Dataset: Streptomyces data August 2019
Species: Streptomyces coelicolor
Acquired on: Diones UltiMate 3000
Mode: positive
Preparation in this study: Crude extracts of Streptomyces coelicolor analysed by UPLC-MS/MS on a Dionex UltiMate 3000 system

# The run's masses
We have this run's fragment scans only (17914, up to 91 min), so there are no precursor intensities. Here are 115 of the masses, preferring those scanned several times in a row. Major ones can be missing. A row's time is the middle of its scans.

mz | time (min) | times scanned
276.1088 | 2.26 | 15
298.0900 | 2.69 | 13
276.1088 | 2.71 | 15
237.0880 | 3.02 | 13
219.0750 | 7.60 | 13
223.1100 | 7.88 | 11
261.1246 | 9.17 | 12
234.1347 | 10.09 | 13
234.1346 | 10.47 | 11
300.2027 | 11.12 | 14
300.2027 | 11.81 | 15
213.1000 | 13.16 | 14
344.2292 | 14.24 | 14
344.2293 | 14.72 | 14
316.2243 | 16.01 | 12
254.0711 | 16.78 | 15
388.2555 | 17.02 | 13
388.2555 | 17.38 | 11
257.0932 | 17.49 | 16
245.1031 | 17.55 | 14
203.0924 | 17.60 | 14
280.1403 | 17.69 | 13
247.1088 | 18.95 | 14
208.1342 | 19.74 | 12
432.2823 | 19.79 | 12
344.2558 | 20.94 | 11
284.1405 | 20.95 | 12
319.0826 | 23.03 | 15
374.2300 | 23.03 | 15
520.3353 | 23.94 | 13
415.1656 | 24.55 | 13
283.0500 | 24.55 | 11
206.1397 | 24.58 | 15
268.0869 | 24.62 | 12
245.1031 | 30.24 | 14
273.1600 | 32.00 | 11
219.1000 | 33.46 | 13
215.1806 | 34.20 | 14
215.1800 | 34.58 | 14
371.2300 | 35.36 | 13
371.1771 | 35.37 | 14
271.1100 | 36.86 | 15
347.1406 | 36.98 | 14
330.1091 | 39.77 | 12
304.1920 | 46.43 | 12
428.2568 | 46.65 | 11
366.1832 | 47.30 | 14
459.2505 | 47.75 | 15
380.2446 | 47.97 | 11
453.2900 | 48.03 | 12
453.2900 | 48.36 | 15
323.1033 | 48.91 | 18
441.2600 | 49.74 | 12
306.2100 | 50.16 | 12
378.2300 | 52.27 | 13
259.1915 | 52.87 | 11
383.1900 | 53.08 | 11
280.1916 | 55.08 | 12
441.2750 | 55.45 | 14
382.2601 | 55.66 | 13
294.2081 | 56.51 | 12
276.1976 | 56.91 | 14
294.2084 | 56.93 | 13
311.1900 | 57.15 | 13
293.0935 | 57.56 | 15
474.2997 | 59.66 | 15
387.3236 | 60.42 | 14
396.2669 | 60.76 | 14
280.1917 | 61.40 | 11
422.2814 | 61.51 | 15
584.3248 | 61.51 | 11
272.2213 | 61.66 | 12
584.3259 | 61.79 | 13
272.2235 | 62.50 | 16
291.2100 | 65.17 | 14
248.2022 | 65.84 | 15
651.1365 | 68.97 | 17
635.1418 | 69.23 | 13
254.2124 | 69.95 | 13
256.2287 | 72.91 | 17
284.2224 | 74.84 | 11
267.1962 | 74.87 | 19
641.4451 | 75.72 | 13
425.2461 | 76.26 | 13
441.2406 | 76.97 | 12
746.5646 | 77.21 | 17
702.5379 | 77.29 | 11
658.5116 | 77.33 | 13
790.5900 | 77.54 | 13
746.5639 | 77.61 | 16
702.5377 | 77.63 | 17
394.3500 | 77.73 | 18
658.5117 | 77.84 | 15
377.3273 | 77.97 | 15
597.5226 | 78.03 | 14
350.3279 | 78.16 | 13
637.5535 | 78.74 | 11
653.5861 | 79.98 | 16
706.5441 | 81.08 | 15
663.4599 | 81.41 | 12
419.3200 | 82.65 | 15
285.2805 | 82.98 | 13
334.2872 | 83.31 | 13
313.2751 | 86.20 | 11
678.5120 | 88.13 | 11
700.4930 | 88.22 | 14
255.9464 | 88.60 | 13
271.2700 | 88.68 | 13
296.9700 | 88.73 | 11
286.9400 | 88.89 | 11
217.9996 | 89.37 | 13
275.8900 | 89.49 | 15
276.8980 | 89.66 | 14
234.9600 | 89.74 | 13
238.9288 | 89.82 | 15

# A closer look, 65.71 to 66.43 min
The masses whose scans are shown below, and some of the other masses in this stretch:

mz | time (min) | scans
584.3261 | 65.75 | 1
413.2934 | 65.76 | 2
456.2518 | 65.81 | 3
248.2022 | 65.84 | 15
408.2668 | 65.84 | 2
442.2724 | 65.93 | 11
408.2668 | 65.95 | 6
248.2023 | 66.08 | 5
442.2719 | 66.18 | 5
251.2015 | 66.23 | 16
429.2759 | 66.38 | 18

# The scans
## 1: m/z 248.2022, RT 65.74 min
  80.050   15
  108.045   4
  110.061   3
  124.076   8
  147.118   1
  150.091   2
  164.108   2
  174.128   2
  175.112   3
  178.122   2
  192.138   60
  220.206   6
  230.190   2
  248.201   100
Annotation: Ion formula C16H26NO+; adduct and structure open.

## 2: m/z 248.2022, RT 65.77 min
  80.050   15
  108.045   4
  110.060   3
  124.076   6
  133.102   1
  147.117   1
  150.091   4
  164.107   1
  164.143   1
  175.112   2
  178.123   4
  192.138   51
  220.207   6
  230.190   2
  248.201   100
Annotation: Ion formula C16H26NO+; adduct and structure open.

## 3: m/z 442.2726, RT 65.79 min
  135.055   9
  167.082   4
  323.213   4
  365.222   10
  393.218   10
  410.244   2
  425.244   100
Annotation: Ion formula C25H36N3O4+; adduct and structure open. A better scan would help confirm this.

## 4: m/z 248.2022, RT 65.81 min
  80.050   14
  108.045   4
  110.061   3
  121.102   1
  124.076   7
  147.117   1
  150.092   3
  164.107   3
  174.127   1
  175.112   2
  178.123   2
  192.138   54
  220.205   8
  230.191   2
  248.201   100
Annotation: Small ions: 124.076 C7H10NO+, 110.061 C6H8NO+, 108.045 C6H6NO+, 80.050 C5H6N+. No confident formula. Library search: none.

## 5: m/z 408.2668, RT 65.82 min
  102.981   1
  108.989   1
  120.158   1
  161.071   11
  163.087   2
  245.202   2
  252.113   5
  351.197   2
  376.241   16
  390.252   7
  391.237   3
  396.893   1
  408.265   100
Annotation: Likely formula C25H33N3O2 ([M+H]+, ion C25H34N3O2+). Estimated probability 0.71.
Candidates for C25H33N3O2 [M+H]+, with the chance of each: Premarineosin A, COC1=CC(c2ccc[nH]2)=NC12OC(C)CC1CCCCCCCc3ccc([nH]3)C12, p=0.19; COC1=CC(c2ccc[nH]2)=NC1=Cc1ccc(CCCCCCCCCC(C)=O)[nH]1, p=0.06; CCCCC1CCCCC(O)Cc2cc1c(C=C1N=C(c3ccc[nH]3)C=C1OC)[nH]2 (in silico), p=0.03; not listed, p=0.72
Peaks: m/z 161.071 C9H9N2O+; m/z 163.087 C9H11N2O+; m/z 351.197 C21H25N3O2+•; m/z 376.241 C24H30N3O+ loss of CH4O; m/z 408.265 C25H34N3O2+ precursor

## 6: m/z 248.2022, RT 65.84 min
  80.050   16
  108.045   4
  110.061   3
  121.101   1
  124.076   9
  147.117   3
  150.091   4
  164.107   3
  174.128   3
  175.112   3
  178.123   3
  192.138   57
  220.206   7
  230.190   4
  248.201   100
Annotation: Ion formula C16H26NO+; adduct and structure open. A better scan would help confirm this.

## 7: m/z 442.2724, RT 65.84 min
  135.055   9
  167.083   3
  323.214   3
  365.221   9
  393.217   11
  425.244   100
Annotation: Ion formula C25H36N3O4+; adduct and structure open.

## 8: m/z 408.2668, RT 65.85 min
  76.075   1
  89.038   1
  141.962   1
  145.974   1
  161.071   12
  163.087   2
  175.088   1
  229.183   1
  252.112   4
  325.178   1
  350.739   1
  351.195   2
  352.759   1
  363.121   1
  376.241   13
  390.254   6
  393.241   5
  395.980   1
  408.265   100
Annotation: Likely formula C25H33N3O2 ([M+H]+, ion C25H34N3O2+). Estimated probability 0.71.
Candidates for C25H33N3O2 [M+H]+, with the chance of each: Premarineosin A, COC1=CC(c2ccc[nH]2)=NC12OC(C)CC1CCCCCCCc3ccc([nH]3)C12, p=0.19; COC1=CC(c2ccc[nH]2)=NC1=Cc1ccc(CCCCCCCCCC(C)=O)[nH]1, p=0.06; CCCCC1CCCCC(O)Cc2cc1c(C=C1N=C(c3ccc[nH]3)C=C1OC)[nH]2 (in silico), p=0.03; not listed, p=0.72
Peaks: m/z 89.038 C7H5+; m/z 161.071 C9H9N2O+; m/z 163.087 C9H11N2O+; m/z 175.088 C10H11N2O+; m/z 351.195 C21H25N3O2+•; m/z 376.241 C24H30N3O+ loss of CH4O; m/z 408.265 C25H34N3O2+ precursor

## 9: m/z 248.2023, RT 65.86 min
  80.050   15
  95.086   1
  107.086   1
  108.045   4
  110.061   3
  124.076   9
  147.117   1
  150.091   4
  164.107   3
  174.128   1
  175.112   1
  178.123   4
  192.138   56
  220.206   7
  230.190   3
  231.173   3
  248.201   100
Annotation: Ion formula C16H26NO+; adduct and structure open.

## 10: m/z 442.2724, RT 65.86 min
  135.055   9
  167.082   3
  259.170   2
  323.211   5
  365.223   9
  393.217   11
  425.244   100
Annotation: Ion formula C25H36N3O4+; adduct and structure open. A better scan would help confirm this.

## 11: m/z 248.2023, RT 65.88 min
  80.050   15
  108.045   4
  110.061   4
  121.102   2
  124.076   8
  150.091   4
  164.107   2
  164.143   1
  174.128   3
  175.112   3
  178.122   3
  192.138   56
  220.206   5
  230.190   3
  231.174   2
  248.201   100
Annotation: Ion formula C16H26NO+; adduct and structure open. A better scan would help confirm this.

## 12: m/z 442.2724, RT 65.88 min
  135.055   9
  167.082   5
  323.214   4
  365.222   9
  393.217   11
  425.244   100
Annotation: Ion formula C25H36N3O4+; adduct and structure open.

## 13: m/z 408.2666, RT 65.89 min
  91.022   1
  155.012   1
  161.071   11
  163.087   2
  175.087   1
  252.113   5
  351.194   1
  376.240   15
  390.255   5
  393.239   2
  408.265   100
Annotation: Likely formula C25H33N3O2 ([M+H]+, ion C25H34N3O2+). Estimated probability 0.73.
Candidates for C25H33N3O2 [M+H]+, with the chance of each: Premarineosin A, COC1=CC(c2ccc[nH]2)=NC12OC(C)CC1CCCCCCCc3ccc([nH]3)C12, p=0.20; COC1=CC(c2ccc[nH]2)=NC1=Cc1ccc(CCCCCCCCCC(C)=O)[nH]1, p=0.06; CCCCC1CCCCC(O)Cc2cc1c(C=C1N=C(c3ccc[nH]3)C=C1OC)[nH]2 (in silico), p=0.03; not listed, p=0.71
Peaks: m/z 161.071 C9H9N2O+; m/z 163.087 C9H11N2O+; m/z 175.087 C10H11N2O+; m/z 376.240 C24H30N3O+ loss of CH4O; m/z 408.265 C25H34N3O2+ precursor

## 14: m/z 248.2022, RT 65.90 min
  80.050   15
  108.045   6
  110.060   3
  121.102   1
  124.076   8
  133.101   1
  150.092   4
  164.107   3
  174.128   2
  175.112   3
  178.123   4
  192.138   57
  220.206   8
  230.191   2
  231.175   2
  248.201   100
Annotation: Ion formula C16H26NO+; adduct and structure open.

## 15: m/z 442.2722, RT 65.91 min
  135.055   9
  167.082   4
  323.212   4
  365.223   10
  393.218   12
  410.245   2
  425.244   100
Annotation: Ion formula C25H36N3O4+; adduct and structure open.

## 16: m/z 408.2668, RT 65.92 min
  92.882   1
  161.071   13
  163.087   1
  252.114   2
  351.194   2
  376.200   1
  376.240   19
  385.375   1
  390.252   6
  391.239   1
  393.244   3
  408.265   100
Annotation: Likely formula C25H33N3O2 ([M+H]+, ion C25H34N3O2+). Estimated probability 0.74.
Candidates for C25H33N3O2 [M+H]+, with the chance of each: Premarineosin A, COC1=CC(c2ccc[nH]2)=NC12OC(C)CC1CCCCCCCc3ccc([nH]3)C12, p=0.20; COC1=CC(c2ccc[nH]2)=NC1=Cc1ccc(CCCCCCCCCC(C)=O)[nH]1, p=0.06; CCCCC1CCCCC(O)Cc2cc1c(C=C1N=C(c3ccc[nH]3)C=C1OC)[nH]2 (in silico), p=0.03; not listed, p=0.71
Peaks: m/z 161.071 C9H9N2O+; m/z 163.087 C9H11N2O+; m/z 252.114 C15H14N3O+ loss of C10H20O; m/z 376.240 C24H30N3O+ loss of CH4O; m/z 393.244 C24H31N3O2+•; m/z 408.265 C25H34N3O2+ precursor

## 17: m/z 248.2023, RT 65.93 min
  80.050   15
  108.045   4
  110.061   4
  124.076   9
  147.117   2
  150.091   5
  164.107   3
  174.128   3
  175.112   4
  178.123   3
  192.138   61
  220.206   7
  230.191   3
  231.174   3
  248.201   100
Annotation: Small ions: 124.076 C7H10NO+, 110.061 C6H8NO+, 108.045 C6H6NO+, 80.050 C5H6N+. No confident formula. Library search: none.

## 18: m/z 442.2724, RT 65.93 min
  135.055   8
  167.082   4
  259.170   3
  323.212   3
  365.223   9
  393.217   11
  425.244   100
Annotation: Ion formula C25H36N3O4+; adduct and structure open. A better scan would help confirm this.

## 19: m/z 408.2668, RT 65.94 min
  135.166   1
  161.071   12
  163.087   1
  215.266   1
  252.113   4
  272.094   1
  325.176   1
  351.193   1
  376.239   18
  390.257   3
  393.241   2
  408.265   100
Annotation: Likely formula C25H33N3O2 ([M+H]+, ion C25H34N3O2+). Estimated probability 0.74.
Candidates for C25H33N3O2 [M+H]+, with the chance of each: Premarineosin A, COC1=CC(c2ccc[nH]2)=NC12OC(C)CC1CCCCCCCc3ccc([nH]3)C12, p=0.20; COC1=CC(c2ccc[nH]2)=NC1=Cc1ccc(CCCCCCCCCC(C)=O)[nH]1, p=0.06; CCCCC1CCCCC(O)Cc2cc1c(C=C1N=C(c3ccc[nH]3)C=C1OC)[nH]2 (in silico), p=0.03; not listed, p=0.71
Peaks: m/z 161.071 C9H9N2O+; m/z 163.087 C9H11N2O+; m/z 376.239 C24H30N3O+ loss of CH4O; m/z 390.257 C25H32N3O+ loss of H2O; m/z 408.265 C25H34N3O2+ precursor

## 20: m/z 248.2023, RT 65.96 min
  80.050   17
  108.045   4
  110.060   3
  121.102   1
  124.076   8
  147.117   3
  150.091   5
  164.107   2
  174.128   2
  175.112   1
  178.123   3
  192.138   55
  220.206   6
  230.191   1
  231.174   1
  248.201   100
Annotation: Small ions: 124.076 C7H10NO+, 110.060 C6H8NO+, 108.045 C6H6NO+, 80.050 C5H6N+. No confident formula. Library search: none.

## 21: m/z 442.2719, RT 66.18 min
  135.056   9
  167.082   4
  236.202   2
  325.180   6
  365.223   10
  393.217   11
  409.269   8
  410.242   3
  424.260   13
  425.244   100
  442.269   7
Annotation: Ion formula C25H36N3O4+; adduct and structure open.

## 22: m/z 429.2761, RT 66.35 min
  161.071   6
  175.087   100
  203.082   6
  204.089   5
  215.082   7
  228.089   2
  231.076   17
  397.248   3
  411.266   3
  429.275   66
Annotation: Candidate ion formulas, none certain: C21H43NaO5P+ 0.29. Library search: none.

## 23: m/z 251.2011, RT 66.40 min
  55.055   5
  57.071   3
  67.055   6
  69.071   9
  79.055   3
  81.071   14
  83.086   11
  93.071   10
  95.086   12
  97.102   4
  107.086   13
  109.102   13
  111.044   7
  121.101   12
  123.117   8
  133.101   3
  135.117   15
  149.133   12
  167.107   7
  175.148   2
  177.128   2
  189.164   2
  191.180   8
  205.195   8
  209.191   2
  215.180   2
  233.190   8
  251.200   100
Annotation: Precursor loses H2O to 233.190, 2 H2O to 215.180, CH2O2 to 205.195, C2H4O2 to 191.180. Small ions: 123.117 C9H15+, 121.101 C9H13+, 111.044 C6H7O2+, 109.102 C8H13+, 107.086 C8H11+, 97.102 C7H13+, 95.086 C7H11+, 93.071 C7H9+, 83.086 C6H11+, 81.071 C6H9+, 79.055 C6H7+. No confident formula. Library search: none.

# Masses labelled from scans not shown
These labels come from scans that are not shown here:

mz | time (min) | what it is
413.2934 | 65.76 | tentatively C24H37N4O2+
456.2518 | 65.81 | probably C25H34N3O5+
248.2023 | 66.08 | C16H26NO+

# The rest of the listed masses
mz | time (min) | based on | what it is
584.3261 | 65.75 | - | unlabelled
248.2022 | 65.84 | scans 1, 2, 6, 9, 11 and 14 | probably C16H26NO+
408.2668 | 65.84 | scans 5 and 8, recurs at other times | probably C25H33N3O2 [M+H]+ (perhaps background, or a peak's tail)
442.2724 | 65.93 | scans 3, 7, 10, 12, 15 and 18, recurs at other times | probably C25H36N3O4+ (perhaps background, or a peak's tail)
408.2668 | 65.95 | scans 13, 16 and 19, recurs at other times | probably C25H33N3O2 [M+H]+ (perhaps background, or a peak's tail)
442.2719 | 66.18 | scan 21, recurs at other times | probably C25H36N3O4+ (perhaps background, or a peak's tail)
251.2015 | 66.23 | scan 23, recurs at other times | unlabelled (perhaps background, or a peak's tail)
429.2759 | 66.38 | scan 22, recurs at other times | unlabelled (perhaps background, or a peak's tail)